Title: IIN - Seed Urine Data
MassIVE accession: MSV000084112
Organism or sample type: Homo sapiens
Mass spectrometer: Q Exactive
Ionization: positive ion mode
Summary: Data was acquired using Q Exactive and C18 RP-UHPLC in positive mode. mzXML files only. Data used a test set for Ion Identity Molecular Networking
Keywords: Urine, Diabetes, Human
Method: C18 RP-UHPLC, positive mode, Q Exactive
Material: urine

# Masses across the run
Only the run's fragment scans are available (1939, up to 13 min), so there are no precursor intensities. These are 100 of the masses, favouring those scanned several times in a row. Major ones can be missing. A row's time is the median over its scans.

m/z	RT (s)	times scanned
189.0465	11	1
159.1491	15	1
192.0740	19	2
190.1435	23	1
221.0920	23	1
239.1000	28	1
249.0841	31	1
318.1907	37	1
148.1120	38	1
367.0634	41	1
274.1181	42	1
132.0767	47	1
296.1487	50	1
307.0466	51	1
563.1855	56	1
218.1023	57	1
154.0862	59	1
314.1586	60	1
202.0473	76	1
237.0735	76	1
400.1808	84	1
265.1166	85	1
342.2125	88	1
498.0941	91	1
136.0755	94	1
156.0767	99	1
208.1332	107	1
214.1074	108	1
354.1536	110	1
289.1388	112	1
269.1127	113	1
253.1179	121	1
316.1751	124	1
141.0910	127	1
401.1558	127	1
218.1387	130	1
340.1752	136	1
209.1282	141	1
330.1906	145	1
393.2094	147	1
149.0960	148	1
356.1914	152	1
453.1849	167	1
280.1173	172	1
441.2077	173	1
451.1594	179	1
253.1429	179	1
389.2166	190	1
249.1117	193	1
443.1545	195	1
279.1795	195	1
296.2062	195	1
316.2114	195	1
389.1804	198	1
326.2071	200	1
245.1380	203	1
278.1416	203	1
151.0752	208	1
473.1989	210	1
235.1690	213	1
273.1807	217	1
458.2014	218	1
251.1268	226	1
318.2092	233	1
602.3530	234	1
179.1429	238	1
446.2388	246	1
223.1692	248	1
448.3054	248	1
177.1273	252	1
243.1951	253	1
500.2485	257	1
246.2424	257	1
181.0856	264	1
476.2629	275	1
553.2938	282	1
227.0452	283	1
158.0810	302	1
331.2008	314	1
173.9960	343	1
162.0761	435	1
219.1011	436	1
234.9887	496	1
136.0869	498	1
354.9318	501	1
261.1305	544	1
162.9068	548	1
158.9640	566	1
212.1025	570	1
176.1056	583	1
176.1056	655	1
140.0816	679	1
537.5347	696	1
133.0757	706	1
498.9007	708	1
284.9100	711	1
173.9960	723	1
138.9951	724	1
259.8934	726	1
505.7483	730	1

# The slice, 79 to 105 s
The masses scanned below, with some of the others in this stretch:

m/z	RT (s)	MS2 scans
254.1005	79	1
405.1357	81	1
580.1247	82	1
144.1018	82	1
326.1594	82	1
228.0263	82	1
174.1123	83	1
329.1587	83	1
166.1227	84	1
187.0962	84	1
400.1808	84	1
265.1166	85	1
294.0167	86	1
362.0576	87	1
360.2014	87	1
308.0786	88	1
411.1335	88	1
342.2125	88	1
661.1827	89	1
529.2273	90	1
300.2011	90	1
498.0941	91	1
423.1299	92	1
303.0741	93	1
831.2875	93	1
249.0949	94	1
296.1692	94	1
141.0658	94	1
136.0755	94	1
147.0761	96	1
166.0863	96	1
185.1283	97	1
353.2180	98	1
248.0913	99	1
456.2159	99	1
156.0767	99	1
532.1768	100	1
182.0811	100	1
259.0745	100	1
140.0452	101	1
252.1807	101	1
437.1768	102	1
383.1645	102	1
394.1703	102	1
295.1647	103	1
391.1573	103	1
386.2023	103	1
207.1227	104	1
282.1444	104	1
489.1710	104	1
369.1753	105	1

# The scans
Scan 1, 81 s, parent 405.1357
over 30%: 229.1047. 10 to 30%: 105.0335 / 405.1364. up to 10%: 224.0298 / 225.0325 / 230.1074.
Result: Tentative composition C15H26NaO11+. Estimated probability 0.51.
Peak assignments:
  m/z 405.1364 C15H26NaO11+ (precursor)
  m/z 229.1047 C9H18NaO5+
  m/z 105.0335 C7H5O+

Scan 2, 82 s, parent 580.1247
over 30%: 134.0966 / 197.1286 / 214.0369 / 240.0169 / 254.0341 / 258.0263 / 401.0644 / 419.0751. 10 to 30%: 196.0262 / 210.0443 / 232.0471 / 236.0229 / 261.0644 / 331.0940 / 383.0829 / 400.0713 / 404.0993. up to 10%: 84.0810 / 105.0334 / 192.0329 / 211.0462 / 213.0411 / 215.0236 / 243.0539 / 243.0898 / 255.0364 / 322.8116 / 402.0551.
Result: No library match. No confident formula. Fragments with one fitting formula: 134.0966 C9H12N+, 84.0810 C5H10N+.

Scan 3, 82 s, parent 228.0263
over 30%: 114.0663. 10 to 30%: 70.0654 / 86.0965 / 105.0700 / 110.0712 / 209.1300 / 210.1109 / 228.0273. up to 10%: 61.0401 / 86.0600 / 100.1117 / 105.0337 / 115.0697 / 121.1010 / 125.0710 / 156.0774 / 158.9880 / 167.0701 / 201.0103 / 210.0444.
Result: Ion formula C10H7NNaO4+; adduct and structure open. Another ion of the same compound would help confirm this. Much of the strong signal is not assigned to this ion.

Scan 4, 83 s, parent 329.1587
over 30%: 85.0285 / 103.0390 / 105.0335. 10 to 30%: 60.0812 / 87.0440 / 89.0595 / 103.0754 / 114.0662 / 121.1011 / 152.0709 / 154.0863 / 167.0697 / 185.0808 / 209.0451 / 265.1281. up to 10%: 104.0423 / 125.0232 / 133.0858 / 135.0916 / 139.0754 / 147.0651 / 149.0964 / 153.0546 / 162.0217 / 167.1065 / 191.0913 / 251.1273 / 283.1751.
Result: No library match. No confident formula. Fragments with one fitting formula: 154.0863 C8H12NO2+, 153.0546 C8H9O3+, 152.0709 C8H10NO2+, 149.0964 C10H13O+, 147.0651 C6H11O4+, 135.0916 C8H11N2+, 133.0858 C6H13O3+, 125.0232 C6H5O3+, 121.1011 C9H13+, 114.0662 C4H8N3O+, 103.0754 C5H11O2+, 103.0390 C4H7O3+, 89.0595 C4H9O2+, 87.0440 C4H7O2+, 85.0285 C4H5O2+, 60.0812 C3H10N+.

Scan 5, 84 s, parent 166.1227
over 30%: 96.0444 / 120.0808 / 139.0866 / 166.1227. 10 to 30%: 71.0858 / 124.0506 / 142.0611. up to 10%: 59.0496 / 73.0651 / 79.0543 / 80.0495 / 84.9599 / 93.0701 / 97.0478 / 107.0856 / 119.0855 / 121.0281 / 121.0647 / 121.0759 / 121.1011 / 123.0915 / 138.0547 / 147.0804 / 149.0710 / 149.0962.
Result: Ion formula C10H16NO+; adduct and structure open. Estimated probability 0.93.
Peak assignments:
  m/z 166.1227 C10H16NO+ (precursor)
  m/z 121.1011 C9H13+
  m/z 120.0808 C8H10N+
  m/z 107.0856 C8H11+
  m/z 96.0444 C5H6NO+
  m/z 93.0701 C7H9+
  m/z 80.0495 C5H6N+
  m/z 73.0651 C4H9O+
  m/z 71.0858 C5H11+
  m/z 59.0496 C3H7O+

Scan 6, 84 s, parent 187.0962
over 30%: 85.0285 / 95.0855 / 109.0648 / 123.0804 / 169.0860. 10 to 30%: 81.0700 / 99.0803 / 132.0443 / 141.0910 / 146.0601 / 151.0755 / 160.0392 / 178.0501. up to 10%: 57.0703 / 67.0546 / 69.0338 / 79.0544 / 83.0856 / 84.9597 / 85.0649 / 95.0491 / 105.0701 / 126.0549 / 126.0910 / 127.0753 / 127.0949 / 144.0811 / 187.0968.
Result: Ion formula C9H15O4+; adduct and structure open. Estimated probability 0.99.
Peak assignments:
  m/z 187.0968 C9H15O4+ (precursor)
  m/z 169.0860 C9H13O3+
  m/z 151.0755 C9H11O2+
  m/z 141.0910 C8H13O2+
  m/z 127.0753 C7H11O2+
  m/z 123.0804 C8H11O+
  m/z 109.0648 C7H9O+
  m/z 105.0701 C8H9+
  m/z 99.0803 C6H11O+
  m/z 95.0855 C7H11+
  m/z 95.0491 C6H7O+
  m/z 85.0649 C5H9O+
  m/z 85.0285 C4H5O2+
  m/z 83.0856 C6H11+
  m/z 81.0700 C6H9+
  m/z 79.0544 C6H7+
  m/z 69.0338 C4H5O+
  m/z 67.0546 C5H7+
  m/z 57.0703 C4H9+

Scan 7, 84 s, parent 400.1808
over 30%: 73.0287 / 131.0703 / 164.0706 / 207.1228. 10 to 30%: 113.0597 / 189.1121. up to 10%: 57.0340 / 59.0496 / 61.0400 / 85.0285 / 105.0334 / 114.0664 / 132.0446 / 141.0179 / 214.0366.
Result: Tentative composition C15H30NO11+. Estimated probability 0.81.
Peak assignments:
  m/z 207.1228 C9H19O5+
  m/z 189.1121 C9H17O4+
  m/z 164.0706 C9H10NO2+
  m/z 141.0179 C6H5O4+
  m/z 131.0703 C6H11O3+
  m/z 113.0597 C6H9O2+
  m/z 73.0287 C3H5O2+
  m/z 59.0496 C3H7O+

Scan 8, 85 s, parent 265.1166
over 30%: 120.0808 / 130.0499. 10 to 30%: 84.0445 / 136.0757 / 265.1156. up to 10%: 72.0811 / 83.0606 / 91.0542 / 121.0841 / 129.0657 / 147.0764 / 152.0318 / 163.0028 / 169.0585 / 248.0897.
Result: Ion formula C13H17N2O4+; adduct and structure open. Estimated probability 1.00. Class: Carboxylic acids and derivatives.
Peak assignments:
  m/z 265.1156 C13H17N2O4+ (precursor)
  m/z 147.0764 C5H11N2O3+
  m/z 136.0757 C8H10NO+
  m/z 130.0499 C5H8NO3+
  m/z 129.0657 C5H9N2O2+
  m/z 120.0808 C8H10N+
  m/z 91.0542 C7H7+
  m/z 84.0445 C4H6NO+

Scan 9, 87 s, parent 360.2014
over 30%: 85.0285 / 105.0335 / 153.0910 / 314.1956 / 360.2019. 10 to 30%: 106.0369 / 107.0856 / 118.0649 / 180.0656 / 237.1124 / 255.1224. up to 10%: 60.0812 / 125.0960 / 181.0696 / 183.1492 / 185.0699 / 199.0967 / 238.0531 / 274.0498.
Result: C17H30NO7+; most likely C17H29NO7 as [M+H]+. No structure assigned. Estimated probability 0.79.
Peak assignments:
  m/z 360.2019 C17H30NO7+ (precursor)
  m/z 314.1956 C16H28NO5+
  m/z 255.1224 C13H19O5+
  m/z 199.0967 C10H15O4+
  m/z 180.0656 C9H10NO3+
  m/z 153.0910 C9H13O2+
  m/z 125.0960 C8H13O+
  m/z 118.0649 C8H8N+
  m/z 107.0856 C8H11+
  m/z 105.0335 C7H5O+
  m/z 85.0285 C4H5O2+
  m/z 60.0812 C3H10N+

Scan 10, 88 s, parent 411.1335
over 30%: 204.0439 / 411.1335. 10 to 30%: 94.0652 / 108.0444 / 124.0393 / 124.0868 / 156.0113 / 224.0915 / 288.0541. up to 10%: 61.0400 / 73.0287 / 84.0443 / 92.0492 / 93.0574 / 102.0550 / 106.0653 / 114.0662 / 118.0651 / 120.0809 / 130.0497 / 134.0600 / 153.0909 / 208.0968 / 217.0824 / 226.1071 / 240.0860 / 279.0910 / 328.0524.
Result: C17H23N4O6S+; most likely C17H22N4O6S as [M+H]+. No structure assigned. Estimated probability 0.94.
Structure candidates for C17H22N4O6S [M+H]+, most likely first:
  22% Cc1cc(C)nc(NS(=O)(=O)c2ccc(NC3OCC(O)C(O)C3O)cc2)n1 (in silico)
  78% not listed
Peak assignments:
  m/z 411.1335 C17H23N4O6S+ (precursor)
  m/z 288.0541 C11H14NO6S+
  m/z 279.0910 C12H15N4O2S+
  m/z 240.0860 C11H14NO5+
  m/z 226.1071 C11H16NO4+
  m/z 224.0915 C11H14NO4+
  m/z 217.0824 C8H13N2O5+
  m/z 208.0968 C11H14NO3+
  m/z 156.0113 C6H6NO2S+
  m/z 153.0909 C9H13O2+
  m/z 134.0600 C8H8NO+
  m/z 130.0497 C5H8NO3+
  m/z 124.0868 C6H10N3+
  m/z 124.0393 C6H6NO2+
  m/z 120.0809 C8H10N+
  m/z 118.0651 C8H8N+
  m/z 114.0662 C4H8N3O+
  m/z 108.0444 C6H6NO+
  m/z 106.0653 C7H8N+
  m/z 102.0550 C4H8NO2+
  m/z 94.0652 C6H8N+
  m/z 92.0492 C6H6N+
  m/z 84.0443 C4H6NO+
  m/z 73.0287 C3H5O2+

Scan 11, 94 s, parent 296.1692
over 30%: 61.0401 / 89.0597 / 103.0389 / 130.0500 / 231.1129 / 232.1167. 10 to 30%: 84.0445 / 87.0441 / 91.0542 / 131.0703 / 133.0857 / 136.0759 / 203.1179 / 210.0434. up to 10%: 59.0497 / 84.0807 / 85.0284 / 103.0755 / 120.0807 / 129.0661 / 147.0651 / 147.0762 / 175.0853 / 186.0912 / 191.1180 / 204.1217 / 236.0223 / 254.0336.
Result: Tentative composition C12H26NO7+. Estimated probability 0.50.
Peak assignments:
  m/z 147.0651 C6H11O4+
  m/z 133.0857 C6H13O3+
  m/z 131.0703 C6H11O3+
  m/z 103.0389 C4H7O3+
  m/z 91.0542 C7H7+
  m/z 89.0597 C4H9O2+
  m/z 87.0441 C4H7O2+
  m/z 85.0284 C4H5O2+

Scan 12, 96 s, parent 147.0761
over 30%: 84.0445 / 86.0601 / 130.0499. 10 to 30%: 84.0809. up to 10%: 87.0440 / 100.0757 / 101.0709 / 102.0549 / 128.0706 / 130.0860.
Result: [M+H]+ of C5H10N2O3, probably Glutamine, NC(=O)CCC(N)C(=O)O. Estimated probability 0.86.
Structure candidates for C5H10N2O3 [M+H]+, most likely first:
  86% Glutamine, NC(=O)CCC(N)C(=O)O
  14% not listed
Peak assignments:
  m/z 130.0499 C5H8NO3+
  m/z 102.0549 C4H8NO2+
  m/z 101.0709 C4H9N2O+
  m/z 86.0601 C4H8NO+
  m/z 84.0445 C4H6NO+

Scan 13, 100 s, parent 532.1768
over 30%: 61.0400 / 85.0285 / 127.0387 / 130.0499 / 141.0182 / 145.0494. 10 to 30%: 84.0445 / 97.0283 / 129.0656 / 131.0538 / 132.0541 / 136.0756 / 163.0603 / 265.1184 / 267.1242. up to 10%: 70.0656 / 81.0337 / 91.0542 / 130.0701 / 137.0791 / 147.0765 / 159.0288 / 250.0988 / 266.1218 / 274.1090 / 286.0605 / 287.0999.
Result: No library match. No confident formula. Fragments with one fitting formula: 163.0603 C6H11O5+, 159.0288 C6H7O5+, 147.0765 C5H11N2O3+, 141.0182 C6H5O4+, 136.0756 C8H10NO+, 130.0499 C5H8NO3+, 129.0656 C5H9N2O2+, 127.0387 C6H7O3+, 97.0283 C5H5O2+, 91.0542 C7H7+, 85.0285 C4H5O2+, 84.0445 C4H6NO+.

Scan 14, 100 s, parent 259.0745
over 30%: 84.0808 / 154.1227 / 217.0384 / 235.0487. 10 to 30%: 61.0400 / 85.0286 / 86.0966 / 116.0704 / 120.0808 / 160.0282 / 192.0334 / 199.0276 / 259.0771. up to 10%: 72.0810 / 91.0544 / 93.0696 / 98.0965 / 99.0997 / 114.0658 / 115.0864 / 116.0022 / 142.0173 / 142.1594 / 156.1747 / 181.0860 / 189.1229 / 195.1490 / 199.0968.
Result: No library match. No confident formula. Fragments with one fitting formula: 120.0808 C8H10N+, 116.0704 C5H10NO2+, 91.0544 C7H7+, 86.0966 C5H12N+, 85.0286 C4H5O2+, 84.0808 C5H10N+, 72.0810 C4H10N+.

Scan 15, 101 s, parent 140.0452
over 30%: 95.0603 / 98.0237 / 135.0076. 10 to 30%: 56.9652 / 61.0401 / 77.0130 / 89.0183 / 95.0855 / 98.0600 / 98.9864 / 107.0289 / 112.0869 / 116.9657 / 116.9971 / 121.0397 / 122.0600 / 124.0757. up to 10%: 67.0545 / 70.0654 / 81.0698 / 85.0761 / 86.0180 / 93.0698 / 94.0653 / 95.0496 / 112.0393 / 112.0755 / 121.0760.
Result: Ion formula C5H6N3O2+; adduct and structure open. Another ion of the same compound would help confirm this. Much of the strong signal is not assigned to this ion.

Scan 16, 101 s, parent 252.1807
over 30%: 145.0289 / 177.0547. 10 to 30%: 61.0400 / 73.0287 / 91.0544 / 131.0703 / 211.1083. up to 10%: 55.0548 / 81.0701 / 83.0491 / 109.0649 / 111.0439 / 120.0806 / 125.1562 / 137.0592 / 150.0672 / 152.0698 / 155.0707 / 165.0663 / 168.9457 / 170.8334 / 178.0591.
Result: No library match. No confident formula.

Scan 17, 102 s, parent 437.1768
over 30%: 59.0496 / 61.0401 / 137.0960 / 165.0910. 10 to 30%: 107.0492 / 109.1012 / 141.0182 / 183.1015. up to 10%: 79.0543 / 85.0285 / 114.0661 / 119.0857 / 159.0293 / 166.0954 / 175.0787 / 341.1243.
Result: Tentative composition C17H29N2O11+. Estimated probability 0.51.
Peak assignments:
  m/z 341.1243 C16H21O8+
  m/z 183.1015 C10H15O3+
  m/z 165.0910 C10H13O2+
  m/z 159.0293 C6H7O5+
  m/z 141.0182 C6H5O4+
  m/z 137.0960 C9H13O+
  m/z 119.0857 C9H11+
  m/z 109.1012 C8H13+
  m/z 107.0492 C7H7O+
  m/z 79.0543 C6H7+
  m/z 59.0496 C3H7O+

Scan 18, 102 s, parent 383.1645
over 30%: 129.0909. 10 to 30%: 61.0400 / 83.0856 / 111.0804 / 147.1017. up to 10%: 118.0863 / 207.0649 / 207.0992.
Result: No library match. Tentative formulas, best first: C14H27N2O10+ 0.20. Fragments with one fitting formula: 147.1017 C7H15O3+, 129.0909 C7H13O2+, 111.0804 C7H11O+, 83.0856 C6H11+.

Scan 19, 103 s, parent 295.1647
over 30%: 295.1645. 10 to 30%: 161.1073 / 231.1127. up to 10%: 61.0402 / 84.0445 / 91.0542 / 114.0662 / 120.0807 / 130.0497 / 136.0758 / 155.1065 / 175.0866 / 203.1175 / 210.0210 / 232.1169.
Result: Tentative composition C15H23N2O4+. This scan alone may not settle the call. Estimated probability 0.89.
Peak assignments:
  m/z 295.1645 C15H23N2O4+ (precursor)
  m/z 231.1127 C13H15N2O2+
  m/z 161.1073 C10H13N2+
  m/z 155.1065 C9H15O2+
  m/z 136.0758 C8H10NO+
  m/z 130.0497 C5H8NO3+
  m/z 120.0807 C8H10N+
  m/z 91.0542 C7H7+
  m/z 84.0445 C4H6NO+

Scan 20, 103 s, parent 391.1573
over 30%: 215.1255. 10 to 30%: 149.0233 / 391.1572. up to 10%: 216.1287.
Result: C15H28NaO10+; most likely C15H28O10 as [M+Na]+. No structure assigned. This scan alone may not settle the call. Estimated probability 0.83.
Peak assignments:
  m/z 391.1572 C15H28NaO10+ (precursor)
  m/z 215.1255 C9H20NaO4+
  m/z 149.0233 C8H5O3+

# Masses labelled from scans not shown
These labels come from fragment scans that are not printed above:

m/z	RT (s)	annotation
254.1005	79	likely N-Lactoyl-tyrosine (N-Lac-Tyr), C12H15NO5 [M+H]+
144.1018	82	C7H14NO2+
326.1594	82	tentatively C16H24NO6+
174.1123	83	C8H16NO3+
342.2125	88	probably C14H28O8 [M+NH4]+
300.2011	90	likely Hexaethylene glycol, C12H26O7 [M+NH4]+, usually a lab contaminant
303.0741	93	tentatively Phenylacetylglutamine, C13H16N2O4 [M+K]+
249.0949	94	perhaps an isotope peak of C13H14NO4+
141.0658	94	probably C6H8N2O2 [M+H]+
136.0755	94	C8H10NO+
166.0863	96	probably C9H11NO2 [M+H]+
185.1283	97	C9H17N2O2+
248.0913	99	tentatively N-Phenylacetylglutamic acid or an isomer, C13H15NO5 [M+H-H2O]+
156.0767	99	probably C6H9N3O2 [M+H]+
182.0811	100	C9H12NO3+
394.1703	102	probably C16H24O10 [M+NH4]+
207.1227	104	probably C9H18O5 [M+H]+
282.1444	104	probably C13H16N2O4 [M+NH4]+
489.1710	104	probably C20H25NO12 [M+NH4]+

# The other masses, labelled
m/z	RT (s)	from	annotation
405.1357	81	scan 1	tentatively C15H26NaO11+
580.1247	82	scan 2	unknown
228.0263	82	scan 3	probably C10H7NNaO4+ (the spectrum may be mixed)
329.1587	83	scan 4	unknown
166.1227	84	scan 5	C10H16NO+
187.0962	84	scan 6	C9H15O4+
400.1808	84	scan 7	tentatively C15H30NO11+
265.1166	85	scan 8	C13H17N2O4+
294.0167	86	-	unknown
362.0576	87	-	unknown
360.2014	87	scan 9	probably C17H29NO7 [M+H]+
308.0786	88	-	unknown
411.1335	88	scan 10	probably C17H22N4O6S [M+H]+
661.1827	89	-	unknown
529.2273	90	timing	probably [2M+H]+ of the molecule that gives 303.0741 (tentatively Phenylacetylglutamine)
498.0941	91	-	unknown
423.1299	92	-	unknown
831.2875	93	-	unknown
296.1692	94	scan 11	tentatively C12H26NO7+
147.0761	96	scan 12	likely Glutamine, C5H10N2O3 [M+H]+
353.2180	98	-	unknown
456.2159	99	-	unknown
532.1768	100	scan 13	unknown
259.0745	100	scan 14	unknown
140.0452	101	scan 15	probably C5H6N3O2+ (the spectrum may be mixed)
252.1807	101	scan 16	unknown
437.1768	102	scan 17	tentatively C17H29N2O11+
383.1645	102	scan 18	unknown
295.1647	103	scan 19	tentatively C15H23N2O4+
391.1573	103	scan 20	probably C15H28O10 [M+Na]+
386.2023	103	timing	probably [M+NH4]+ of the molecule that gives 391.1573 (C15H28O10)
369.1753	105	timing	probably [M+H]+ of the molecule that gives 391.1573 (C15H28O10)

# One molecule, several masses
- At 93 s, 2 masses probably come from one molecule, tentatively Phenylacetylglutamine (C13H16N2O4): 303.0741 [M+K]+ and 529.2273 [2M+H]+.
- At 103 s, 3 masses probably come from one molecule, C15H28O10: 391.1573 [M+Na]+, 369.1753 [M+H]+ and 386.2023 [M+NH4]+.